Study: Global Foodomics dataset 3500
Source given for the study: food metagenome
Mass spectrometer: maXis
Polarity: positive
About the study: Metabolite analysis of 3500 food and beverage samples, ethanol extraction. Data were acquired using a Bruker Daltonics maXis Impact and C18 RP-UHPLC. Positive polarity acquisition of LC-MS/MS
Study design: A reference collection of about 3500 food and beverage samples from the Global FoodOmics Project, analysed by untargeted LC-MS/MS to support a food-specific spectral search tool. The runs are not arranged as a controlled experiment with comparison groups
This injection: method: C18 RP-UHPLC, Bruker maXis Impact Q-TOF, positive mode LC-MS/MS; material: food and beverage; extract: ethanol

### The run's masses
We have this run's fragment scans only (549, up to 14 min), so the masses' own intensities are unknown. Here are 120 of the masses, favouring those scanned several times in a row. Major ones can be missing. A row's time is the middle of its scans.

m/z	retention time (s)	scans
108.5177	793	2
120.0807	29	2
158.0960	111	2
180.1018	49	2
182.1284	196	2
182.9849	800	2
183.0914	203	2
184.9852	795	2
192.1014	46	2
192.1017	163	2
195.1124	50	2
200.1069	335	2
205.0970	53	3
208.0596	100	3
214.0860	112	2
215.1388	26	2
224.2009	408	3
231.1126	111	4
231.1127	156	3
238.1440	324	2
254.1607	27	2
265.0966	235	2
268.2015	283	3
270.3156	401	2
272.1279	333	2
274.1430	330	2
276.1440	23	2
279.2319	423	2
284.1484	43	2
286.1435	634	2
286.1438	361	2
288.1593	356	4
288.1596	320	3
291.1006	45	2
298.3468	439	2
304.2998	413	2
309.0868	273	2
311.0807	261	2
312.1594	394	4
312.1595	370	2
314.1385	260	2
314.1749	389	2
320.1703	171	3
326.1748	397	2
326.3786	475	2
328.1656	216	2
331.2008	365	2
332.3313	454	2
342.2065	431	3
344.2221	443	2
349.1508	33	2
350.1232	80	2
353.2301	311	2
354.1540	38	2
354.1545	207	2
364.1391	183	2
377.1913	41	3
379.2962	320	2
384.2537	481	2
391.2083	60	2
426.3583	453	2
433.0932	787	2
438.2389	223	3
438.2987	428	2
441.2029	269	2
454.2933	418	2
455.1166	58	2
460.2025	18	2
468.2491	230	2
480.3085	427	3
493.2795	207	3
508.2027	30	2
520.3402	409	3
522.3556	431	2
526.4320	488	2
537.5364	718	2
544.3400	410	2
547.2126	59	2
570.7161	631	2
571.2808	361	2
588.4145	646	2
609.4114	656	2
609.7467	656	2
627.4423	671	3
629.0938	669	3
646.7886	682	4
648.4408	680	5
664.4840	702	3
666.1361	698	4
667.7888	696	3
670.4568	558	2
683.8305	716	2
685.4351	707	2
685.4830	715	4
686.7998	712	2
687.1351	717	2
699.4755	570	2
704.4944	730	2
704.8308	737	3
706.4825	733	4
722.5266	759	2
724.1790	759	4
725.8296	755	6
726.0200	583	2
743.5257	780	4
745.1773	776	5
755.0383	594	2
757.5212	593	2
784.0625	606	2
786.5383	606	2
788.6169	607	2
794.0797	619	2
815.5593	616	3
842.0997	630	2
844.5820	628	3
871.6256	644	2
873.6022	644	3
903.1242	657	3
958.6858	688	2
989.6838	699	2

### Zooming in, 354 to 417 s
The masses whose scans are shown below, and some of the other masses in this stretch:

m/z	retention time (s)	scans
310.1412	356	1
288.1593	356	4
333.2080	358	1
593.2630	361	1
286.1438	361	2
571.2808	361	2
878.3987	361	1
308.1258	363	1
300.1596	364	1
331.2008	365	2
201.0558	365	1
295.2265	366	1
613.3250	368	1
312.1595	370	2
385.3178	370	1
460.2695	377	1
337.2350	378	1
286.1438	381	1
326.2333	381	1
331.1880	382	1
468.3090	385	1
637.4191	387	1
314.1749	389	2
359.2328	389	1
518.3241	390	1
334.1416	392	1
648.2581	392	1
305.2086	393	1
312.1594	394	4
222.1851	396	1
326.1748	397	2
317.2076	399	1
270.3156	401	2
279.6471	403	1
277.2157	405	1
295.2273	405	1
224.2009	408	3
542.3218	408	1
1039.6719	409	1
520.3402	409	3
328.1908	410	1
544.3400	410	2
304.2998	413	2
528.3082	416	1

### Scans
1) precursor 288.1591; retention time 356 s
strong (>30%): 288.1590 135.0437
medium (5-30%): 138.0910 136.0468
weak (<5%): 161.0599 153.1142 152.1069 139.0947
C17H21NO3, seen as [M+H]+. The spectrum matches Piperanine, O=C(C=CCCc1ccc2c(c1)OCO2)N1CCCCC1 (MSI level 2). (Organoheterocyclic compounds > Benzodioxoles).
Peak formulas, by exact mass: 135.0437 C8H7O2+ methylenedioxybenzyl or methoxybenzoyl | 138.0910 C8H12NO+ | 152.1069 C9H14NO+ | 161.0599 C10H9O2+ | 288.1590 C17H22NO3+ (precursor)

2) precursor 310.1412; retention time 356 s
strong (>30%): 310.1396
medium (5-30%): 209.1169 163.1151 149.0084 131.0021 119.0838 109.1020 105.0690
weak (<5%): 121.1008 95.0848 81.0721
Elutes with scan 1, and together they fit one molecule, C17H21NO3, as [M+H]+ there and [M+Na]+ here. So this ion is probably C17H21NNaO3+.
Peak formulas, by exact mass: 95.0848 C7H11+ | 105.0690 C8H9+ | 109.1020 C8H13+ | 121.1008 C9H13+ | 149.0084 C5H4NNaO3+• | 209.1169 C12H17O3+ | 310.1396 C17H21NNaO3+ (precursor)

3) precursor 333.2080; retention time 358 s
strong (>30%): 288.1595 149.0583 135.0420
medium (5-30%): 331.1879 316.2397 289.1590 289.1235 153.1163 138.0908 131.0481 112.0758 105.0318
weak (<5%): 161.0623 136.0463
Best ion formula, uncertain: C20H29O4+. A better scan would help confirm this. Much of the strong signal is not assigned to this ion.

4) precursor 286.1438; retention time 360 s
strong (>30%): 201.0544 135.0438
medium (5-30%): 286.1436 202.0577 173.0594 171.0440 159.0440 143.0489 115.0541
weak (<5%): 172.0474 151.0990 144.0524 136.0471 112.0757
Level 2: Piperine | C17H19NO3 | [M+H]+ | O=C(C=CC=Cc1ccc2c(c1)OCO2)N1CCCCC1. Belongs to Alkaloids and derivatives.
Peak formulas, by exact mass: 112.0757 C6H10NO+ | 115.0541 C9H7+ | 135.0438 C8H7O2+ | 143.0489 C10H7O+ | 159.0440 C10H7O2+ | 171.0440 C11H7O2+ | 173.0594 C11H9O2+ | 201.0544 C12H9O3+ loss of C5H11N | 286.1436 C17H20NO3+ (precursor)

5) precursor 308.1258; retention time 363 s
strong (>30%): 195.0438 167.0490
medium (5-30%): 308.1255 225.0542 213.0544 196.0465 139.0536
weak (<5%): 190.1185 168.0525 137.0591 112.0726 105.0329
Elutes with scan 4, and together they fit one molecule, C17H19NO3, as [M+H]+ there and [M+Na]+ here. [M+Na]+ of C17H19NO3, probably Piperine, O=C(C=CC=Cc1ccc2c(c1)OCO2)N1CCCCC1. (p = 0.87). Likely class: Benzodioxoles. This ion alone may not settle the call.
Peak formulas, by exact mass: 105.0329 C7H5O+ | 139.0536 C11H7+ | 167.0490 C12H7O+ | 195.0438 C13H7O2+ | 213.0544 C13H9O3+ loss of C4H10NNa | 225.0542 C14H9O3+ | 308.1255 C17H19NNaO3+ (precursor)

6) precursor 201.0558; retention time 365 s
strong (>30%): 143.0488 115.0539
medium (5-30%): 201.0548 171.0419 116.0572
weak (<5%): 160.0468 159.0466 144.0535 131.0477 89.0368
Best ion formula, uncertain: C12H9O3+. Possibly formed in the source. (p = 0.66).
Peak formulas, by exact mass: 115.0539 C9H7+ loss of C3H2O3 | 143.0488 C10H7O+ loss of C2H2O2 | 201.0548 C12H9O3+ (precursor)

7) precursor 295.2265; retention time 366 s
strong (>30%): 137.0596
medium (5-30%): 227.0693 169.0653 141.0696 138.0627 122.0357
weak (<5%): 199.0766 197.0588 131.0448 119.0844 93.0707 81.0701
Likely formula C18H30O3 ([M+H]+, ion C18H31O3+). A better scan would help confirm this. (p = 0.87).
Peak formulas, by exact mass: 137.0596 C8H9O2+ | 141.0696 C11H9+

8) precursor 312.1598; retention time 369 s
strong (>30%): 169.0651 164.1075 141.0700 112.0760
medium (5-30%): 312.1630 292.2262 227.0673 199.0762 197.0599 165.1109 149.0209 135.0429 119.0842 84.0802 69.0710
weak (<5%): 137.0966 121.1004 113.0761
Tentatively Piperettine, O=C(C=CC=CC=Cc1ccc2c(c1)OCO2)N1CCCCC1 (C19H21NO3, [M+H]+). (p = 0.68). Likely class: Benzodioxoles.
Peak formulas, by exact mass: 84.0802 C5H10N+ | 112.0760 C6H10NO+ | 121.1004 C9H13+ | 135.0429 C8H7O2+ | 137.0966 C9H13O+ | 141.0700 C11H9+ | 164.1075 C10H14NO+ | 169.0651 C12H9O+ | 197.0599 C13H9O2+
Structure candidates for C19H21NO3 [M+H]+, most likely first: Piperettine, O=C(C=CC=CC=Cc1ccc2c(c1)OCO2)N1CCCCC1, p=68% | something else, p=32%

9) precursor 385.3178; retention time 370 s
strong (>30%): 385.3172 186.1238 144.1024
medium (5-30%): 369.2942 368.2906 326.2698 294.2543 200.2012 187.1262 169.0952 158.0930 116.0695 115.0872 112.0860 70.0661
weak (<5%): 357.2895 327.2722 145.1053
[M+H]+ of C20H40N4O3; probably Ethyl lauroyl arginate, CCCCCCCCCCCC(=O)NC(CCCN=C(N)N)C(=O)OCC or a near isomer. (p = 0.79). Likely class: Carboxylic acids and derivatives.
Peak formulas, by exact mass: 112.0860 C5H10N3+ | 115.0872 C5H11N2O+ | 116.0695 C5H10NO2+ | 144.1024 C7H14NO2+ | 158.0930 C6H12N3O2+ | 186.1238 C8H16N3O2+ | 200.2012 C12H26NO+ | 294.2543 C17H32N3O+ loss of C3H9NO2 | 326.2698 C19H36NO3+ loss of CH5N3 | 368.2906 C20H38N3O3+ loss of NH3 | 385.3172 C20H41N4O3+ (precursor)

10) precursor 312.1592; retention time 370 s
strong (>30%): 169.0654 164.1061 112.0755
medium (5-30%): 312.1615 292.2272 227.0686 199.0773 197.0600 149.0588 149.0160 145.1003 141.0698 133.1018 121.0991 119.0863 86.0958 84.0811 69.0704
Tentatively Piperettine, O=C(C=CC=CC=Cc1ccc2c(c1)OCO2)N1CCCCC1 (C19H21NO3, [M+H]+). (p = 0.67). Likely class: Benzodioxoles.
Peak formulas, by exact mass: 69.0704 C5H9+ | 84.0811 C5H10N+ | 86.0958 C5H12N+ | 112.0755 C6H10NO+ | 119.0863 C9H11+ | 133.1018 C10H13+ | 141.0698 C11H9+ | 145.1003 C11H13+ | 149.0588 C9H9O2+ | 164.1061 C10H14NO+ | 169.0654 C12H9O+ | 197.0600 C13H9O2+ | 312.1615 C19H22NO3+ (precursor)
Structure candidates for C19H21NO3 [M+H]+, most likely first: Piperettine, O=C(C=CC=CC=Cc1ccc2c(c1)OCO2)N1CCCCC1, p=67% | something else, p=33%

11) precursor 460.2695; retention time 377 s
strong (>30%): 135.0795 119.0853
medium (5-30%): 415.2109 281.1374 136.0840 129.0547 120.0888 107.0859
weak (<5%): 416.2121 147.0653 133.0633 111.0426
Small ions: 129.0547 C6H9O3+, 119.0853 C9H11+, 107.0859 C8H11+. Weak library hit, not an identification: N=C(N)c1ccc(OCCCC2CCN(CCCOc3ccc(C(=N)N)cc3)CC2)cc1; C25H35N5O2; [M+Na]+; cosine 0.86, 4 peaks.

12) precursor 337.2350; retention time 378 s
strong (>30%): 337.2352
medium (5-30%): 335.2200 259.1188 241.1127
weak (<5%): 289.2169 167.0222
Best ion formula, uncertain: C18H34NaO4+. A better scan would help confirm this.

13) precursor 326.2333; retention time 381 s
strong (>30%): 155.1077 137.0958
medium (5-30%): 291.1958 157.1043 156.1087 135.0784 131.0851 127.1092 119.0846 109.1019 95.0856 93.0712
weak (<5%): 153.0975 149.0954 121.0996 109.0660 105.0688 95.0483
Small ions: 137.0958 C9H13O+, 119.0846 C9H11+, 95.0856 C7H11+.

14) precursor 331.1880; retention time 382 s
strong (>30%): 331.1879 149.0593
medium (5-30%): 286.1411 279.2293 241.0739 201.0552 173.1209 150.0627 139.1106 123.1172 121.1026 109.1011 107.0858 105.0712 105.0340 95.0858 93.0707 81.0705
Best ion formula, uncertain: C18H28NaO4+. (p = 0.69).
Peak formulas, by exact mass: 81.0705 C6H9+ | 93.0707 C7H9+ | 95.0858 C7H11+ | 105.0340 C7H5O+ | 107.0858 C8H11+ | 109.1011 C8H13+ | 123.1172 C9H15+ | 139.1106 C9H15O+ | 149.0593 C9H9O2+ | 331.1879 C18H28NaO4+ (precursor)

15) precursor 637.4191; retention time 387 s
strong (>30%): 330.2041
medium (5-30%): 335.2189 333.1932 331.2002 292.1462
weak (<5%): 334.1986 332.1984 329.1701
Best ion formula, uncertain: C36H58N2NaO6+. (p = 0.73).
Peak formulas, by exact mass: 333.1932 C20H26N2NaO+ | 335.2189 C18H32NaO4+

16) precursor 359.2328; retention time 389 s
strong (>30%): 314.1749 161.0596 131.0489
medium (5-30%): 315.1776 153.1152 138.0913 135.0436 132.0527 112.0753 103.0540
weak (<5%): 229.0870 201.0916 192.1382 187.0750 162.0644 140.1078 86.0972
Precursor loses C2H7N to 314.1749. Tentative formulas, best first: C21H31N2O3+, score 0.55. Top candidate: [M+H]+ of C21H30N2O3. If C21H31N2O3+: assigned product ions: 314.1749 C19H24NO3+, 201.0916 C13H13O2+, 161.0596 C10H9O2+, 138.0913 C8H12NO+, 135.0436 C8H7O2+, 131.0489 C9H7O+, 112.0753 C6H10NO+, 103.0540 C8H7+.

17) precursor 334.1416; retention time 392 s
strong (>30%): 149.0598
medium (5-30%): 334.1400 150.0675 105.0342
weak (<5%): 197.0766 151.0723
Tentatively Piperettine, O=C(C=CC=CC=Cc1ccc2c(c1)OCO2)N1CCCCC1 (C19H21NO3, [M+Na]+). (p = 0.62). Likely class: Benzodioxoles. This ion alone may not settle the call.
Peak formulas, by exact mass: 105.0342 C7H5O+ | 149.0598 C9H9O2+ | 151.0723 C7H12NaO2+ | 334.1400 C19H21NNaO3+ (precursor)

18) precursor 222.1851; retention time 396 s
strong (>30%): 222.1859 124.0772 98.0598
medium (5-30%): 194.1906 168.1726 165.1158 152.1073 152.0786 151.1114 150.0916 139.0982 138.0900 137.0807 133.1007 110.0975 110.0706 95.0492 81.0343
Best ion formula, uncertain: C14H24NO+. The call may need more than this one scan. (p = 0.77).
Peak formulas, by exact mass: 81.0343 C5H5O+ | 95.0492 C6H7O+ | 98.0598 C5H8NO+ | 133.1007 C10H13+ loss of C4H11NO | 150.0916 C9H12NO+ loss of C5H12 | 151.1114 C10H15O+ loss of C4H9N | 152.1073 C9H14NO+ loss of C5H10 | 194.1906 C13H24N+ loss of CO | 222.1859 C14H24NO+ (precursor)

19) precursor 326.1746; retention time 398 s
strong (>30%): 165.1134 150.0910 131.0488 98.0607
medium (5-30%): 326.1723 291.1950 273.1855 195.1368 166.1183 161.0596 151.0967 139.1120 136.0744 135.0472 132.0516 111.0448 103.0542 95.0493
Likely formula C20H23NO3 ([M+H]+, ion C20H24NO3+). (p = 0.90). Likely class: Benzodioxoles. A better scan would help confirm this.
Peak formulas, by exact mass: 95.0493 C6H7O+ | 98.0607 C5H8NO+ | 103.0542 C8H7+ | 111.0448 C6H7O2+ | 131.0488 C9H7O+ | 139.1120 C9H15O+ | 150.0910 C9H12NO+ | 161.0596 C10H9O2+ | 195.1368 C12H19O2+ | 326.1723 C20H24NO3+ (precursor)
Structure candidates for C20H23NO3 [M+H]+, most likely first: O=C(C=CC=CCCC=Cc1ccc2c(c1)OCO2)N1CCCC1, p=42% | something else, p=58%

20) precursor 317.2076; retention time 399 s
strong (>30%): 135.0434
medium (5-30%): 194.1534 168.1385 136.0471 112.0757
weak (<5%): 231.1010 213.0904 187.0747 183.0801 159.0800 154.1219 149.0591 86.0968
Small ions: 168.1385 C10H18NO+, 112.0757 C6H10NO+.

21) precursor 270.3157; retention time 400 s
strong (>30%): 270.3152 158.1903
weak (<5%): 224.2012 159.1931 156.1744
[M]+ of C18H40N, probably Dimethyldioctylammonium, CCCCCCCC[N+](C)(C)CCCCCCCC. (p = 0.83). Likely class: Organonitrogen compounds.
Peak formulas, by exact mass: 156.1744 C10H22N+ | 158.1903 C10H24N+ | 270.3152 C18H40N+ (precursor)
Structure candidates for C18H40N [M]+, most likely first: Dimethyldioctylammonium, CCCCCCCC[N+](C)(C)CCCCCCCC, p=83% | something else, p=17%

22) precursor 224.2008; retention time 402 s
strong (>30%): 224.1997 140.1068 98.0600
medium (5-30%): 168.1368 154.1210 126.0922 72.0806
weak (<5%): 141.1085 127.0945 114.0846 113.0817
A weak lead: FA 10:1 amide of pyrrolidine, C14H25NO, [M+H]+. (p = 0.65).
Peak formulas, by exact mass: 72.0806 C4H10N+ | 98.0600 C5H8NO+ | 140.1068 C8H14NO+ loss of C6H12 | 224.1997 C14H26NO+ (precursor)

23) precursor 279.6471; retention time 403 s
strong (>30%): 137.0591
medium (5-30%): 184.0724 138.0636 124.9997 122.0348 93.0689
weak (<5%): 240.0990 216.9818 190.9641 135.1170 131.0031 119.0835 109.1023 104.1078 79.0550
Likely inorganic or metal-containing ion. A better scan would help confirm this. (p = 0.72)

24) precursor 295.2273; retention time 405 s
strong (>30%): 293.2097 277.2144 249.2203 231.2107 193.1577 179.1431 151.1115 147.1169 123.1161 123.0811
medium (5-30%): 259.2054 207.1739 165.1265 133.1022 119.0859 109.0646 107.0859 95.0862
Ion formula C18H31O3+; adduct and structure open. (p = 1.00).
Peak formulas, by exact mass: 95.0862 C7H11+ | 107.0859 C8H11+ | 109.0646 C7H9O+ | 119.0859 C9H11+ | 123.0811 C8H11O+ | 123.1161 C9H15+ | 147.1169 C11H15+ | 151.1115 C10H15O+ | 165.1265 C11H17O+ | 179.1431 C12H19O+ | 193.1577 C13H21O+ | 207.1739 C14H23O+ loss of C4H8O2 | 231.2107 C17H27+ loss of CH2O2 + H2O | 249.2203 C17H29O+ loss of CH2O2 | 259.2054 C18H27O+ loss of 2 H2O | 277.2144 C18H29O2+ loss of H2O

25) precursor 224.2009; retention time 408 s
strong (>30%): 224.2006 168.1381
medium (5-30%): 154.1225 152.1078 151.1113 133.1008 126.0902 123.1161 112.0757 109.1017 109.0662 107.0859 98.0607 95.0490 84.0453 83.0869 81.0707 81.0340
Probably FA 10:2 amide of isobutylamine, C14H25NO, as [M+H]+. (p = 0.77).
Peak formulas, by exact mass: 81.0340 C5H5O+ | 81.0707 C6H9+ | 95.0490 C6H7O+ | 98.0607 C5H8NO+ | 107.0859 C8H11+ | 109.1017 C8H13+ | 112.0757 C6H10NO+ | 123.1161 C9H15+ | 126.0902 C7H12NO+ loss of C7H14 | 151.1113 C10H15O+ loss of C4H11N | 154.1225 C9H16NO+ loss of C5H10 | 168.1381 C10H18NO+ loss of C4H8 | 224.2006 C14H26NO+ (precursor)

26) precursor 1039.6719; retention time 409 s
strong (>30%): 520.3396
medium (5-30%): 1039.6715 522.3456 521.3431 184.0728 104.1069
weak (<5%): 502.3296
Best ion formula, uncertain: C52H101N2O14P2+. Much of the strong signal is not assigned to this ion.

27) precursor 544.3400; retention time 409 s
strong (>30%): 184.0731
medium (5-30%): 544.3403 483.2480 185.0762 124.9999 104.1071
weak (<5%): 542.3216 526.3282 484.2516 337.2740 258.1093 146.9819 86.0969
Probably LPC 20:4, C28H50NO7P, as [M+H]+. (p = 0.73).
Peak formulas, by exact mass: 104.1071 C5H14NO+ | 124.9999 C2H6O4P+ | 184.0731 C5H15NO4P+ | 526.3282 C28H49NO6P+ loss of H2O | 544.3403 C28H51NO7P+ (precursor)

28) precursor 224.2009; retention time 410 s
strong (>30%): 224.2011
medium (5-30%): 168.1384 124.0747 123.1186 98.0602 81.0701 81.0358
A weak lead: FA 10:2 amide of isobutylamine, C14H25NO, [M+H]+. (p = 0.66).
Peak formulas, by exact mass: 81.0701 C6H9+ | 98.0602 C5H8NO+ | 124.0747 C7H10NO+ | 168.1384 C10H18NO+ loss of C4H8 | 224.2011 C14H26NO+ (precursor)

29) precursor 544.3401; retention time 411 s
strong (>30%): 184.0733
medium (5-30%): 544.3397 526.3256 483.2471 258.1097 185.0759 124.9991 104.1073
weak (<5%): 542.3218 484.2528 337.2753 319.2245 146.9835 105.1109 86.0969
Probably LPC 20:4, C28H50NO7P, as [M+H]+. (p = 0.88).
Peak formulas, by exact mass: 104.1073 C5H14NO+ | 124.9991 C2H6O4P+ | 146.9835 C4H4O4P+ | 184.0733 C5H15NO4P+ | 258.1097 C8H21NO6P+ | 544.3397 C28H51NO7P+ (precursor)

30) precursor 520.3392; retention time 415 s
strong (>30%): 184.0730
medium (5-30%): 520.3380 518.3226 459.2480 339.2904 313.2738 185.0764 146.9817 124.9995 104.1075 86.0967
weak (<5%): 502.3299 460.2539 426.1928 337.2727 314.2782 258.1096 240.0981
A weak lead: LPC 18:2, C26H50NO7P, [M+H]+. (p = 0.54).
Peak formulas, by exact mass: 86.0967 C5H12N+ | 104.1075 C5H14NO+ | 124.9995 C2H6O4P+ | 184.0730 C5H15NO4P+ | 258.1096 C8H21NO6P+ | 313.2738 C19H37O3+ | 337.2727 C21H37O3+ | 339.2904 C21H39O3+ | 502.3299 C26H49NO6P+ loss of H2O | 520.3380 C26H51NO7P+ (precursor)

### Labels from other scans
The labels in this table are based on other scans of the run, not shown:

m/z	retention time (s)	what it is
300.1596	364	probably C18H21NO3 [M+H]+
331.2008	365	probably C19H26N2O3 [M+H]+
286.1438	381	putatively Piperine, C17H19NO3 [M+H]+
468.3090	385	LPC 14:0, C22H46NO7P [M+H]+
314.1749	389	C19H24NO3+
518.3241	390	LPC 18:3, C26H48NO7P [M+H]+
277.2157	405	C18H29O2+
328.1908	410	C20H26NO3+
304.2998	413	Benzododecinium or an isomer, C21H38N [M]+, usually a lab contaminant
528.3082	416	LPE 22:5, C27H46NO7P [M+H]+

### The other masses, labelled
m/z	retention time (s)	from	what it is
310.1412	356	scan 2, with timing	probably [M+Na]+ of the molecule that gives 288.1593 (putatively Piperanine)
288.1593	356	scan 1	putatively Piperanine, C17H21NO3 [M+H]+
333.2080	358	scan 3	tentatively C20H29O4+ (the spectrum may be mixed)
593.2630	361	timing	probably [2M+Na]+ of the molecule that gives 286.1438 (putatively Piperine)
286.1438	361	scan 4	putatively Piperine, C17H19NO3 [M+H]+
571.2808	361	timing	probably [2M+H]+ of the molecule that gives 286.1438 (putatively Piperine)
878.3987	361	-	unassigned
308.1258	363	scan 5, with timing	probably [M+Na]+ of the molecule that gives 286.1438 (putatively Piperine)
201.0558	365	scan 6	tentatively C12H9O3+
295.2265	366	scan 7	probably C18H30O3 [M+H]+
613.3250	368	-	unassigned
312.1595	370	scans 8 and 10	tentatively Piperettine, C19H21NO3 [M+H]+
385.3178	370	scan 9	likely Ethyl lauroyl arginate or an isomer, C20H40N4O3 [M+H]+
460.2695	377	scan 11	unassigned
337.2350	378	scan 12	tentatively C18H34NaO4+
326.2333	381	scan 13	unassigned
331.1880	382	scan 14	tentatively C18H28NaO4+
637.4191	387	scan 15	tentatively C36H58N2NaO6+
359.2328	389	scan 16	unassigned
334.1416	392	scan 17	tentatively Piperettine, C19H21NO3 [M+Na]+
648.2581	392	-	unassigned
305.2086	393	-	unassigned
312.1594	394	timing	probably [M+H]+ of the molecule that gives 334.1416 (tentatively Piperettine)
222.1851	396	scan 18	tentatively C14H24NO+
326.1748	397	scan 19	probably C20H23NO3 [M+H]+
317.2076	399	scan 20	unassigned
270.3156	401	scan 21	likely Dimethyldioctylammonium, C18H40N [M]+, usually a lab contaminant
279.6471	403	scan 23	probably an inorganic or metal-containing ion
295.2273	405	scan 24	C18H31O3+
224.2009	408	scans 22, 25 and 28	likely FA 10:2 amide of isobutylamine, C14H25NO [M+H]+
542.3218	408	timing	probably [M+Na]+ of the molecule that gives 520.3402 (tentatively LPC 18:2)
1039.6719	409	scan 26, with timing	probably [2M+H]+ of the molecule that gives 520.3402 (tentatively LPC 18:2)
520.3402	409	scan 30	tentatively LPC 18:2, C26H50NO7P [M+H]+
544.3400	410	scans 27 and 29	likely LPC 20:4, C28H50NO7P [M+H]+

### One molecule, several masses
- At 356 s, 2 masses probably come from one molecule, putatively Piperanine (C17H21NO3): 288.1593 [M+H]+ and 310.1412 [M+Na]+.
- At 361 s, 4 masses probably come from one molecule, putatively Piperine (C17H19NO3): 286.1438 [M+H]+, 308.1258 [M+Na]+, 571.2808 [2M+H]+ and 593.2630 [2M+Na]+.
- At 392 s, 2 masses probably come from one molecule, tentatively Piperettine (C19H21NO3): 334.1416 [M+Na]+ and 312.1594 [M+H]+.
- At 409 s, 3 masses probably come from one molecule, tentatively LPC 18:2 (C26H50NO7P): 520.3402 [M+H]+, 542.3218 [M+Na]+ and 1039.6719 [2M+H]+.